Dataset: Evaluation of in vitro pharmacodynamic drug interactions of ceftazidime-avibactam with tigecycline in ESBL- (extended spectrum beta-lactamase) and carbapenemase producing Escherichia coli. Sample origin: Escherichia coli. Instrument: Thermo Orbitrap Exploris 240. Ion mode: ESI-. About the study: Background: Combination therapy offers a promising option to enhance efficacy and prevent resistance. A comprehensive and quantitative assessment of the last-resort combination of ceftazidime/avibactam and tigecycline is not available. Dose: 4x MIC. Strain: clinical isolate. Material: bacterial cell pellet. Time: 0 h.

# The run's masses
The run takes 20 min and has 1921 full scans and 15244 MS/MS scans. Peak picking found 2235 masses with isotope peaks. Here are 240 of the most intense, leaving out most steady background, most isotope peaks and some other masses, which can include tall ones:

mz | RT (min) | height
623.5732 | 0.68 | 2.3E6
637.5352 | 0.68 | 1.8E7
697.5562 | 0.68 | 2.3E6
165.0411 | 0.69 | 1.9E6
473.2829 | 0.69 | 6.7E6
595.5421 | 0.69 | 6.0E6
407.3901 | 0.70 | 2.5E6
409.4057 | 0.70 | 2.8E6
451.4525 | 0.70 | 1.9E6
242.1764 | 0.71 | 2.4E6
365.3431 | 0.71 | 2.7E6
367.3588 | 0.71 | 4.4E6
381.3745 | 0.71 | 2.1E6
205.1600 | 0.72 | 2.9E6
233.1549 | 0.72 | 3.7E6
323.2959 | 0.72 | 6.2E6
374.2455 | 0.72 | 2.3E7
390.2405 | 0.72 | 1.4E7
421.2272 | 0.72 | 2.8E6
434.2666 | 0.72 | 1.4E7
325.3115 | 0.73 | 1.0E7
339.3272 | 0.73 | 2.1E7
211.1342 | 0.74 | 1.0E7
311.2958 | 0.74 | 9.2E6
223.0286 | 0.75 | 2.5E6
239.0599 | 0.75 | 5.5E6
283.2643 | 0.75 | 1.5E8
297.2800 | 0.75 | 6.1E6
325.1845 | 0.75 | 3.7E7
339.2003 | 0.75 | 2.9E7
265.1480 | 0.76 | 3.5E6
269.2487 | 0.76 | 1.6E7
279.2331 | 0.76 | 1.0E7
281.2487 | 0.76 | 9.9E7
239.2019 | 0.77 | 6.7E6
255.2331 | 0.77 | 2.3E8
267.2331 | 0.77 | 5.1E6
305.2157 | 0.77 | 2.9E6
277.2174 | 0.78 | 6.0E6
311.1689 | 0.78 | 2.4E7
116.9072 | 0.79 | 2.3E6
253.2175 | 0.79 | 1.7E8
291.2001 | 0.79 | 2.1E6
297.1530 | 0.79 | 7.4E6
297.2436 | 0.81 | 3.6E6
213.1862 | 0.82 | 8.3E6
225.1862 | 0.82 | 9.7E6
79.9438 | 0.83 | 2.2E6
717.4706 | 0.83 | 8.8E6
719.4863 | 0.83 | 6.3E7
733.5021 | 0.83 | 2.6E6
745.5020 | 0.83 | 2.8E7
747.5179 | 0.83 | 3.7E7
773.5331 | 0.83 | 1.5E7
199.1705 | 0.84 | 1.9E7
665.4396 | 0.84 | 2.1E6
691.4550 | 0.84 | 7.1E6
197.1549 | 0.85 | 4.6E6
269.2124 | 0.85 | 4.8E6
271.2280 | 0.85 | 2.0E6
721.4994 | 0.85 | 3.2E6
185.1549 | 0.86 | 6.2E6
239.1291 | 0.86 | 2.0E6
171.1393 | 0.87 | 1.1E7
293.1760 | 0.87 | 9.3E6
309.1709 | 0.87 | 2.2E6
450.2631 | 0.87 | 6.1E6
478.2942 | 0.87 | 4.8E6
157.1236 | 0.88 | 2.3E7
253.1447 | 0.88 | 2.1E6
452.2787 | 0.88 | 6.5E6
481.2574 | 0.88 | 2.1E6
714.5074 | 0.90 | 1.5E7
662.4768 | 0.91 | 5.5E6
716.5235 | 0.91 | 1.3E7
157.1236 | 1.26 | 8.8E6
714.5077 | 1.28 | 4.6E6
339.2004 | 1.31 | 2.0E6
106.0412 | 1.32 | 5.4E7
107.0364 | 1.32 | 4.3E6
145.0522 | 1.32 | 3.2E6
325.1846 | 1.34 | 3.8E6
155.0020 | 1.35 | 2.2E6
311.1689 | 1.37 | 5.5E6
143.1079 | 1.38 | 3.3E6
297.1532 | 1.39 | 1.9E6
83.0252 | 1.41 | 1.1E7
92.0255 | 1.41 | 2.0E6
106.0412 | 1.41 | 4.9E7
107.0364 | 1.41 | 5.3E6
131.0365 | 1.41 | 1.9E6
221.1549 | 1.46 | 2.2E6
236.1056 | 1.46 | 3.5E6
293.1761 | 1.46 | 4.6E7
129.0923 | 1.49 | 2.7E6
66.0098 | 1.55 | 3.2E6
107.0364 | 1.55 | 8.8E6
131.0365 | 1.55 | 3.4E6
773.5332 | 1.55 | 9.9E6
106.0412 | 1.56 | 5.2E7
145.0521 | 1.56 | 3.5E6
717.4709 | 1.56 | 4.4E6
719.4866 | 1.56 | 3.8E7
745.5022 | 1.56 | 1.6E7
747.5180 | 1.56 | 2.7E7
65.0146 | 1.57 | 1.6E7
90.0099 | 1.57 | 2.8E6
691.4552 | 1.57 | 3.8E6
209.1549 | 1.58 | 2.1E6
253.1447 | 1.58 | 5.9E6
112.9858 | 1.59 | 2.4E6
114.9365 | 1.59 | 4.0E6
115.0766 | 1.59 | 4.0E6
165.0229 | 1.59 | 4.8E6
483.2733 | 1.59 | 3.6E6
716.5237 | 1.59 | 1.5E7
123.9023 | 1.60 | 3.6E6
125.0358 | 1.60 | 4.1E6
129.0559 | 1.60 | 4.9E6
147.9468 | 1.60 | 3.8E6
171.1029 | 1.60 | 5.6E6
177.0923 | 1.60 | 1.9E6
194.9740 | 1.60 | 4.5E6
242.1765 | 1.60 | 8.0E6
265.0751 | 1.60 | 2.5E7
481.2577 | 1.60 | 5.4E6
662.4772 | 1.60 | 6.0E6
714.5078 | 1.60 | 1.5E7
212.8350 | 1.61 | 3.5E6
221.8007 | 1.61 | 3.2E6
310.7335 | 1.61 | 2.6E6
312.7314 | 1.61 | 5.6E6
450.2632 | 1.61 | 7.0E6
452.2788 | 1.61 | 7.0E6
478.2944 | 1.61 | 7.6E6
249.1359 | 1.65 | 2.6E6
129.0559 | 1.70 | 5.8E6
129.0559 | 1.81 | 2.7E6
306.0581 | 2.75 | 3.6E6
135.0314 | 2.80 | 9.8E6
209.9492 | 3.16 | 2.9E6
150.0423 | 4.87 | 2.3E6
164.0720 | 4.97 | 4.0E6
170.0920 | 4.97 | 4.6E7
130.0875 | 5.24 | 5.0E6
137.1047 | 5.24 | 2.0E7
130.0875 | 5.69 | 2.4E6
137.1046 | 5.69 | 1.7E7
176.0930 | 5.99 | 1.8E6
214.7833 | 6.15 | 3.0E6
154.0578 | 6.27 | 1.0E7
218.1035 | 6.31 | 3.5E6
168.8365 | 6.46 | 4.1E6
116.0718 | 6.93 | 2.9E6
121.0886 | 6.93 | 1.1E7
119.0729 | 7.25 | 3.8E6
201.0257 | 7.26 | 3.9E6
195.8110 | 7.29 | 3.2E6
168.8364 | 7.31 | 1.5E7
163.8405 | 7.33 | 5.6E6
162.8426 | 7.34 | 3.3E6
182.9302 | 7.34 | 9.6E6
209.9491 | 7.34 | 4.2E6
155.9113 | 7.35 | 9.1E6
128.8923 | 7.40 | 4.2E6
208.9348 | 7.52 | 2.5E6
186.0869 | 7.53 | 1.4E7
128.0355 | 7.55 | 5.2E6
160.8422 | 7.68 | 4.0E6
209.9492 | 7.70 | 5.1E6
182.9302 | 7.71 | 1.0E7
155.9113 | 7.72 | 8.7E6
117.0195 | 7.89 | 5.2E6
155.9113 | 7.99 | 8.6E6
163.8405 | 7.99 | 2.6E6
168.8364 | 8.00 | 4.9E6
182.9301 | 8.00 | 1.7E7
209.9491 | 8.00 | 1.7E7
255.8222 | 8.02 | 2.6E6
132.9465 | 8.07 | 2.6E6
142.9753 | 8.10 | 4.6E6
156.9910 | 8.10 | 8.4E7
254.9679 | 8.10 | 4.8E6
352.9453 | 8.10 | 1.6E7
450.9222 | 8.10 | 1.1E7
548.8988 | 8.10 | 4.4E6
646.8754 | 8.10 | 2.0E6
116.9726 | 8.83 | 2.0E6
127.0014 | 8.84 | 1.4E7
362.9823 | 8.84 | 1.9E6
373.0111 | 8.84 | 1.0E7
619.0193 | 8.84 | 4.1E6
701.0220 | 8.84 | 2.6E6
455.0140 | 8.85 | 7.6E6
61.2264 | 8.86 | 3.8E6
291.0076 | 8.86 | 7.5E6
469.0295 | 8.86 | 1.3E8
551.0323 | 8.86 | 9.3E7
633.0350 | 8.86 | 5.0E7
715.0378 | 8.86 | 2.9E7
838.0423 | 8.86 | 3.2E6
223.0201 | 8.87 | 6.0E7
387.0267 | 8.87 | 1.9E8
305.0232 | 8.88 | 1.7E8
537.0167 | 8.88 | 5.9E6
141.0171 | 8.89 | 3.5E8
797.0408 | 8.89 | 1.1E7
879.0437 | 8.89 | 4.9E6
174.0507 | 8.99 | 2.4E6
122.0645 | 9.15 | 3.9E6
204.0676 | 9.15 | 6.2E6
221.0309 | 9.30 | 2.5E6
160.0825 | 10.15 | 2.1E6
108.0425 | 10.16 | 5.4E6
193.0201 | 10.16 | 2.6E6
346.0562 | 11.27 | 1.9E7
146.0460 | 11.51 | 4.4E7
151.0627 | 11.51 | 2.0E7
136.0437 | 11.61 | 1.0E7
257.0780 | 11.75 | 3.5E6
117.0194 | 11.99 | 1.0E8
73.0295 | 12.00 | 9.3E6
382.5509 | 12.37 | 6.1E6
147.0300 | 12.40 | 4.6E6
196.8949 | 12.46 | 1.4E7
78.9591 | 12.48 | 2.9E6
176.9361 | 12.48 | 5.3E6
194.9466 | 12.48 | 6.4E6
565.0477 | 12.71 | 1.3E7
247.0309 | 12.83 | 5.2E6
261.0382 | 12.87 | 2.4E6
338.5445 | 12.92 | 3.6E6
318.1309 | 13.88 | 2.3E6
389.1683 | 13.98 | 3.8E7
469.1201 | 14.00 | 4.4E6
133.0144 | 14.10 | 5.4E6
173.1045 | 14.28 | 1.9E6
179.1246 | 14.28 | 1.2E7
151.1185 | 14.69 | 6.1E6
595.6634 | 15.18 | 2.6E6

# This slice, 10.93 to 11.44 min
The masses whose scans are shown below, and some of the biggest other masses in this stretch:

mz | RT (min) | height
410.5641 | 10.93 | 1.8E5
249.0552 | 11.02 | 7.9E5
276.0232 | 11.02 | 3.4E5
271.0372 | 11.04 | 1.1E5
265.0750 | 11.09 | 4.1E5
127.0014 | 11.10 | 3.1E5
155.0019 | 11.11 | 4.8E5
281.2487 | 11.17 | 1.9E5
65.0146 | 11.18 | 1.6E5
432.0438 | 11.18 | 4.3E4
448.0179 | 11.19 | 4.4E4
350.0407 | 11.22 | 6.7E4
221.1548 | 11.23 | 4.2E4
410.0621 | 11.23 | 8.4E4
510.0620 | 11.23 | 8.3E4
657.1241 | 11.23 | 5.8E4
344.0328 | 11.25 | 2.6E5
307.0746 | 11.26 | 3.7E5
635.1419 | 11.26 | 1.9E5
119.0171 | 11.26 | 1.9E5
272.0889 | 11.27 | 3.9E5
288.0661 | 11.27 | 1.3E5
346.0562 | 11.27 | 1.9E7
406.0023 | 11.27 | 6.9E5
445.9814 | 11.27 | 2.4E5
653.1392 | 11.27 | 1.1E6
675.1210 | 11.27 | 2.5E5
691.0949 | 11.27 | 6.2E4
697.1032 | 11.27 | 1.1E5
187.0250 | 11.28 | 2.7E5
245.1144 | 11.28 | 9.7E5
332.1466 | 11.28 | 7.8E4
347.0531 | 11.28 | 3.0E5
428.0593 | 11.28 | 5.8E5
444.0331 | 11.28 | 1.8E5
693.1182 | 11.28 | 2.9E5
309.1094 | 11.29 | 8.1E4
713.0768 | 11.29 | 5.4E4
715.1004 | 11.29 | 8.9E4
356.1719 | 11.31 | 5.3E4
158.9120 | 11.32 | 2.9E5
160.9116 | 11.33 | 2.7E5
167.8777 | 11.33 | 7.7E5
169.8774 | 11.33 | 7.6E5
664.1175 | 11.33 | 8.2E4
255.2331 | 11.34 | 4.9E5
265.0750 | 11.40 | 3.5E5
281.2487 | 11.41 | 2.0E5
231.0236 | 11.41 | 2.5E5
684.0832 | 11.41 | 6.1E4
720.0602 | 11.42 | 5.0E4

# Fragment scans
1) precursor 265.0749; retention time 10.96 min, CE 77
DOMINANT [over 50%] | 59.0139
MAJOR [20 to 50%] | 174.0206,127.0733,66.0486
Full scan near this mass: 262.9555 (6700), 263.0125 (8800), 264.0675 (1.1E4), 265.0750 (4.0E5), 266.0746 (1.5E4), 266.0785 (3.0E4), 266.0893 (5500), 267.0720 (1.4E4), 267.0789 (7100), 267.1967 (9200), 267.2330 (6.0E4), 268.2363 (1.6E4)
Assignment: Ion formula probably C10H17O6S-. A better scan would help confirm this. (p = 0.83).
Assigned peaks: m/z 59.0139 C2H3O2-

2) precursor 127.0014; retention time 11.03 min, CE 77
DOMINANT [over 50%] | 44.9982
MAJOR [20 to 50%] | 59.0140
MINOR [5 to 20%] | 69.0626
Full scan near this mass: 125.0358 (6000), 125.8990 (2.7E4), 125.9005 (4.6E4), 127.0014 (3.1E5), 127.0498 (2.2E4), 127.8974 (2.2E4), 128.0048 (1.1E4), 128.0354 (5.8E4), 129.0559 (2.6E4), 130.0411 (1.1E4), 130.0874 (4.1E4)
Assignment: Reads as salt cluster ion (C3H4O4Na-). A better scan would help confirm this. (p = 0.95)

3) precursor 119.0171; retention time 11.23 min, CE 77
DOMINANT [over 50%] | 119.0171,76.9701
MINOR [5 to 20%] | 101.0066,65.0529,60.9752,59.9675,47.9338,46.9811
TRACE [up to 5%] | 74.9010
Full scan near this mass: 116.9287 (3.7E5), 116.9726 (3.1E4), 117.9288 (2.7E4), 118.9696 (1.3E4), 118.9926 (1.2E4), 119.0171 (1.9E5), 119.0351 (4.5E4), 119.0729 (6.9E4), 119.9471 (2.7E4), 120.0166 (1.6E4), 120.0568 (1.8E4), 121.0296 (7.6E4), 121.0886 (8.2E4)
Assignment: Ion formula probably C4H7O2S-. (p = 0.51). Class: Sulfonyls.
Assigned peaks: m/z 119.0171 C4H7O2S- precursor; m/z 101.0066 C4H5OS-; m/z 76.9701 CHO2S-; m/z 60.9752 CHOS-

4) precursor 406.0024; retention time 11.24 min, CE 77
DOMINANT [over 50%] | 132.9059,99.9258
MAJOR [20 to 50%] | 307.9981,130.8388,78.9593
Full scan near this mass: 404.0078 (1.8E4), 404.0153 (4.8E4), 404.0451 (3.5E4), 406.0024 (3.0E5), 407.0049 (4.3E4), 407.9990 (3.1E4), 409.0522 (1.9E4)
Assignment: Reads as inorganic or metal-containing ion. (p = 0.65)

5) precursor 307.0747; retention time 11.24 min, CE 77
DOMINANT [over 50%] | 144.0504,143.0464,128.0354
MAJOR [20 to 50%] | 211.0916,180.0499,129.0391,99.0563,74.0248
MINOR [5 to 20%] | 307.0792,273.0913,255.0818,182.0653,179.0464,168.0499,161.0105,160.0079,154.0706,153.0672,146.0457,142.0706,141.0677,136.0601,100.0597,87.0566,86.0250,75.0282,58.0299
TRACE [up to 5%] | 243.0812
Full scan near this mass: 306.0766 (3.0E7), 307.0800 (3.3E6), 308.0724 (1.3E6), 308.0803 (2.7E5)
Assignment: No formula scored well. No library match. The spectrum may be mixed.

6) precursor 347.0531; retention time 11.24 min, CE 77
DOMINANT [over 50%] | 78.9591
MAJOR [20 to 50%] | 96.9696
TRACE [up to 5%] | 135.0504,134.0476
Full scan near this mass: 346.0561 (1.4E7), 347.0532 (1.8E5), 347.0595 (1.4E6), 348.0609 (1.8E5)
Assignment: Reads as inorganic or metal-containing ion. (p = 0.80) The spectrum may be mixed.

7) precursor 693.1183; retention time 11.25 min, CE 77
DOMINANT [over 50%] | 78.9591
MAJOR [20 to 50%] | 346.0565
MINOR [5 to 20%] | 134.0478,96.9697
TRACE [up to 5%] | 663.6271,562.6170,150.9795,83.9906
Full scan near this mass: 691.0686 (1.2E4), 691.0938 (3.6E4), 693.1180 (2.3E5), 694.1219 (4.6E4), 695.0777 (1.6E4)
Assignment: Ion formula C20H27N10O14P2-; adduct and structure open. (p = 0.98).
Assigned peaks: m/z 134.0478 C5H4N5-; m/z 96.9697 H2O4P-; m/z 78.9591 O3P-

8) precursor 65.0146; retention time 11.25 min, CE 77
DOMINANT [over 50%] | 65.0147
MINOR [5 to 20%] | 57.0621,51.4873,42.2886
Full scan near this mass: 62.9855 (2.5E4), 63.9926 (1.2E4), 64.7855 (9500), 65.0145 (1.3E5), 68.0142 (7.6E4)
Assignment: Ion formula probably C3HN2-. A better scan would help confirm this.

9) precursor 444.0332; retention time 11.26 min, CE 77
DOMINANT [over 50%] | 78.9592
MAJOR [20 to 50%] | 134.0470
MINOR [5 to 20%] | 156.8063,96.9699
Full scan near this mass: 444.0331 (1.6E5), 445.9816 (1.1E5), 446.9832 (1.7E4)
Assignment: Ion C10H16N5O11P2-, likely [M-H]- of C10H17N5O11P2; structure open. (p = 0.85).
Chance of each structure for C10H17N5O11P2 [M-H]-: NC1N=C2C(=NCN2C2OC(COP(=O)(O)OP(=O)(O)O)C(O)C2O)C(=O)N1 7%; Nc1ncnc2c1NC(O)N2C1OC(COP(=O)(O)OP(=O)(O)O)C(O)C1O 5%; N=c1nc(O)c2c([nH]1)N(C1OC(COP(=O)(O)OP(=O)(O)O)C(O)C1O)CN2 (in silico) 3%; something else 85%
Assigned peaks: m/z 96.9699 H2O4P-; m/z 78.9592 O3P-

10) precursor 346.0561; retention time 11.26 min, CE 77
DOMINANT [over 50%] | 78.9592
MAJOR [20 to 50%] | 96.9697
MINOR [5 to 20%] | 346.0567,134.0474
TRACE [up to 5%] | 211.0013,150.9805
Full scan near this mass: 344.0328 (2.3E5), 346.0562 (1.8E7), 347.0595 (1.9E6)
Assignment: Putatively adenosine 5'-monophosphate (C10H14N5O7P, [M-H]-): Nc1ncnc2c1ncn2C1OC(COP(=O)(O)O)C(O)C1O Ambiguous: 3'-AMP (Nc1ncnc2c1ncn2C1OC(CO)C(OP(=O)(O)O)C1O) fits too.
Assigned peaks: m/z 346.0567 C10H13N5O7P- precursor; m/z 211.0013 C5H8O7P-; m/z 150.9805 C3H4O5P-; m/z 134.0474 C5H4N5-; m/z 96.9697 H2O4P-; m/z 78.9592 O3P-

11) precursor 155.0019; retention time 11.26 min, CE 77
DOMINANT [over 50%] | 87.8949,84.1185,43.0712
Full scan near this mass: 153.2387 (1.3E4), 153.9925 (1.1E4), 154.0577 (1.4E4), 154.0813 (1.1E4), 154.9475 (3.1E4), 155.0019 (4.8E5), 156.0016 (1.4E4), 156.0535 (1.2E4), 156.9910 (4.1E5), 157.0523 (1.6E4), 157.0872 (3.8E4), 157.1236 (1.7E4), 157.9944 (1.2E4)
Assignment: Ion formula probably C3H7O5S-. A better scan would help confirm this. Some main peaks are unassigned, so the spectrum may be mixed.

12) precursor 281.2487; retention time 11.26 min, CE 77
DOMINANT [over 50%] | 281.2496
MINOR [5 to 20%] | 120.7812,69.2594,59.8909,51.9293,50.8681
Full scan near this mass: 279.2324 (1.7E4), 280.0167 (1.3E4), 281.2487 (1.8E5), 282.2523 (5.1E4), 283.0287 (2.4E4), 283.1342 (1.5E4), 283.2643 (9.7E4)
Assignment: Ion formula C18H33O2-; adduct and structure open. A better scan would help confirm this.

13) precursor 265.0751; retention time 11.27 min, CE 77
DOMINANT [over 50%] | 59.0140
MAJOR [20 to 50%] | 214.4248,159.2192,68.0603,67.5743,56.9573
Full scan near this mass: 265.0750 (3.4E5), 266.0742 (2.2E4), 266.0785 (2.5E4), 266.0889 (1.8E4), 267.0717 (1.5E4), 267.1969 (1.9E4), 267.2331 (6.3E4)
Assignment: Ion formula C10H17O6S-; adduct and structure open. A better scan would help confirm this. Some main peaks are unassigned, so the spectrum may be mixed.

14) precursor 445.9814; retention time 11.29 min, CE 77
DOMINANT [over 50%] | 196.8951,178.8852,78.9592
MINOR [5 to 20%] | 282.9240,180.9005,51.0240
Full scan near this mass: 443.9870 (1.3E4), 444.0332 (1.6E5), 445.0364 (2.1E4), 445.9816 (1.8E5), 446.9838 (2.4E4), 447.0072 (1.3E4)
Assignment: Reads as inorganic or metal-containing ion. (p = 0.80)

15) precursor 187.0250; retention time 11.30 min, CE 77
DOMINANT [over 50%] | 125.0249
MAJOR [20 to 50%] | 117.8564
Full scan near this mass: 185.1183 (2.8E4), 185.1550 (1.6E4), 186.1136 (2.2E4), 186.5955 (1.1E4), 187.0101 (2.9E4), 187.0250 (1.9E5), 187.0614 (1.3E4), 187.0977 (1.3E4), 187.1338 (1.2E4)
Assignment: Ion formula C7H7O6-; adduct and structure open. A better scan would help confirm this. (p = 0.98).
Assigned peaks: m/z 125.0249 C6H5O3-

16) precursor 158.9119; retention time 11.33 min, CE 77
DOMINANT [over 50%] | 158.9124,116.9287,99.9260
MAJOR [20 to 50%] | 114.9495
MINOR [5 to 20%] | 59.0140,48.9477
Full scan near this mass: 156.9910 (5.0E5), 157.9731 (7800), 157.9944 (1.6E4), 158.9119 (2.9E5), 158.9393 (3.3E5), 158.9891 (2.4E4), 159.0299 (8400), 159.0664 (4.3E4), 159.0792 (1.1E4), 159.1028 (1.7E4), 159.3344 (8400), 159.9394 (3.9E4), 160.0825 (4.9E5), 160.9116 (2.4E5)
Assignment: Reads as inorganic or metal-containing ion. (p = 0.80) The spectrum may be mixed.

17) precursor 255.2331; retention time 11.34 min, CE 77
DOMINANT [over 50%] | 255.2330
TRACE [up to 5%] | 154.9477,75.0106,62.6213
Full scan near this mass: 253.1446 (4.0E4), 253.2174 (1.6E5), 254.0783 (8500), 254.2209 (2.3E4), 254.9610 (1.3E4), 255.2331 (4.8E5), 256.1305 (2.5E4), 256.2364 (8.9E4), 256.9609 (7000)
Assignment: Ion formula C16H31O2-; adduct and structure open. A better scan would help confirm this.

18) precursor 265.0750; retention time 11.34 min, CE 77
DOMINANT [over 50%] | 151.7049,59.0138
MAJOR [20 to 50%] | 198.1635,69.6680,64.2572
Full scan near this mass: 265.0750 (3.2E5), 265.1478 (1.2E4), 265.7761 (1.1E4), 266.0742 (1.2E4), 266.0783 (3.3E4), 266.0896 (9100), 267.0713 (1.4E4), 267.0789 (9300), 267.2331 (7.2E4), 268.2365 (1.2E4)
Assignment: Ion formula probably C10H17O6S-. A better scan would help confirm this. Some main peaks are unassigned, so the spectrum may be mixed.

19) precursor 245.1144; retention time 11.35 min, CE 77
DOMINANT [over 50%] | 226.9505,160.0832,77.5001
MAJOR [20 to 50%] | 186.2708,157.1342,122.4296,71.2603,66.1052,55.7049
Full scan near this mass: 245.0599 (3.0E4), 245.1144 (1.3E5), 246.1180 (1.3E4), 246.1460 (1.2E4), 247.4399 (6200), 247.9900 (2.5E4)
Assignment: Ion formula C10H17N2O5-; adduct and structure open. A better scan would help confirm this. Some main peaks are unassigned, so the spectrum may be mixed.

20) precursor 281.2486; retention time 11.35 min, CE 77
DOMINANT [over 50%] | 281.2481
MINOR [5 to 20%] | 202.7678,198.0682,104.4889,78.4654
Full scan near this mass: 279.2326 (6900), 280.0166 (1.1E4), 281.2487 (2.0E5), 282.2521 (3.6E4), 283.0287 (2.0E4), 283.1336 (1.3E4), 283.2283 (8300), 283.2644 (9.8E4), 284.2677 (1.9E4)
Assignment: Ion formula C18H33O2-; adduct and structure open. A better scan would help confirm this.

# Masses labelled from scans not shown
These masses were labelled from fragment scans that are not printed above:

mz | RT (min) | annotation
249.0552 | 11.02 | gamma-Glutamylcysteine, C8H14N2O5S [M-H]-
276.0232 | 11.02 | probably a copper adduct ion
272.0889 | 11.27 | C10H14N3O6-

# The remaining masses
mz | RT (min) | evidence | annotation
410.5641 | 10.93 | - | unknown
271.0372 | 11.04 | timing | probably [M+Na-2H]- of the molecule that gives 249.0552 (gamma-Glutamylcysteine)
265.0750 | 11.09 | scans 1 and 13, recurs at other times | tentatively C10H17O6S- (perhaps background, or a peak's tail)
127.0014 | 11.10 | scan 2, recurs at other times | probably a salt cluster ion (perhaps background, or a peak's tail)
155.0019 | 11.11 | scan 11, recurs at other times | tentatively C3H7O5S- (the spectrum may be mixed) (perhaps background, or a peak's tail)
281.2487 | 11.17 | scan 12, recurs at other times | probably C18H33O2- (perhaps background, or a peak's tail)
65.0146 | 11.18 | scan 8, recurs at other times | tentatively C3HN2- (perhaps background, or a peak's tail)
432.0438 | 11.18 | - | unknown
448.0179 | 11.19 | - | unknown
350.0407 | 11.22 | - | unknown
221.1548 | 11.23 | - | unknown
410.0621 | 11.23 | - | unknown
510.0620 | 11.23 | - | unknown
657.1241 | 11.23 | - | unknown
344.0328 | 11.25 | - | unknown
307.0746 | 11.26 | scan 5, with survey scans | probably an isotope peak of 306.0766
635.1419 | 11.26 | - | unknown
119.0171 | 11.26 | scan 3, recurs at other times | tentatively C4H7O2S- (perhaps background, or a peak's tail)
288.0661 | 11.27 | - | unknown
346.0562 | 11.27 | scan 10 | putatively adenosine 5'-monophosphate or an isomer, C10H14N5O7P [M-H]-
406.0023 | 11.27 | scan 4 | probably an inorganic or metal-containing ion
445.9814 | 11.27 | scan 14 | probably an inorganic or metal-containing ion
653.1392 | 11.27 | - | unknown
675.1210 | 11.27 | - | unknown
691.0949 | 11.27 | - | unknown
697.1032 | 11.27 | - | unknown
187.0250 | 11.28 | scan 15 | probably C7H7O6-
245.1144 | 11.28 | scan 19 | probably C10H17N2O5- (the spectrum may be mixed)
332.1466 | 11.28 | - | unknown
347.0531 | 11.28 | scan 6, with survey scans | probably an isotope peak of 346.0562
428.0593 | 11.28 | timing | probably [M-H+CH3COONa]- of the molecule that gives 346.0562 (putatively adenosine 5'-monophosphate or an isomer)
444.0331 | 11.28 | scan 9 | probably C10H17N5O11P2 [M-H]-
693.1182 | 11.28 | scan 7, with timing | probably [2M-H]- of the molecule that gives 346.0562 (putatively adenosine 5'-monophosphate or an isomer)
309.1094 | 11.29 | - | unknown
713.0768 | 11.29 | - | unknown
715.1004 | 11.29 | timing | probably [2M+Na-2H]- of the molecule that gives 346.0562 (putatively adenosine 5'-monophosphate or an isomer)
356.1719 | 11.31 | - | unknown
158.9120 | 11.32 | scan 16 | probably an inorganic or metal-containing ion
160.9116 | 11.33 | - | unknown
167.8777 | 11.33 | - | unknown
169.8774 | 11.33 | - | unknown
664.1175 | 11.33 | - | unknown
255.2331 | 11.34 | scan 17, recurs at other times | probably C16H31O2- (perhaps background, or a peak's tail)
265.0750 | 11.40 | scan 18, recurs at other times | tentatively C10H17O6S- (the spectrum may be mixed) (perhaps background, or a peak's tail)
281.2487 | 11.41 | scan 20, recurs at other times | probably C18H33O2- (perhaps background, or a peak's tail)
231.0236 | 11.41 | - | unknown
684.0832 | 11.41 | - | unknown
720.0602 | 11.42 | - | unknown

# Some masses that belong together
- At 11.02 min, 2 masses probably come from one molecule, gamma-Glutamylcysteine (C8H14N2O5S): 249.0552 [M-H]- and 271.0372 [M+Na-2H]-.
- At 11.27 min, 4 masses probably come from one molecule, putatively adenosine 5'-monophosphate or an isomer (C10H14N5O7P): 346.0562 [M-H]-, 428.0593 [M-H+CH3COONa]-, 693.1182 [2M-H]- and 715.1004 [2M+Na-2H]-.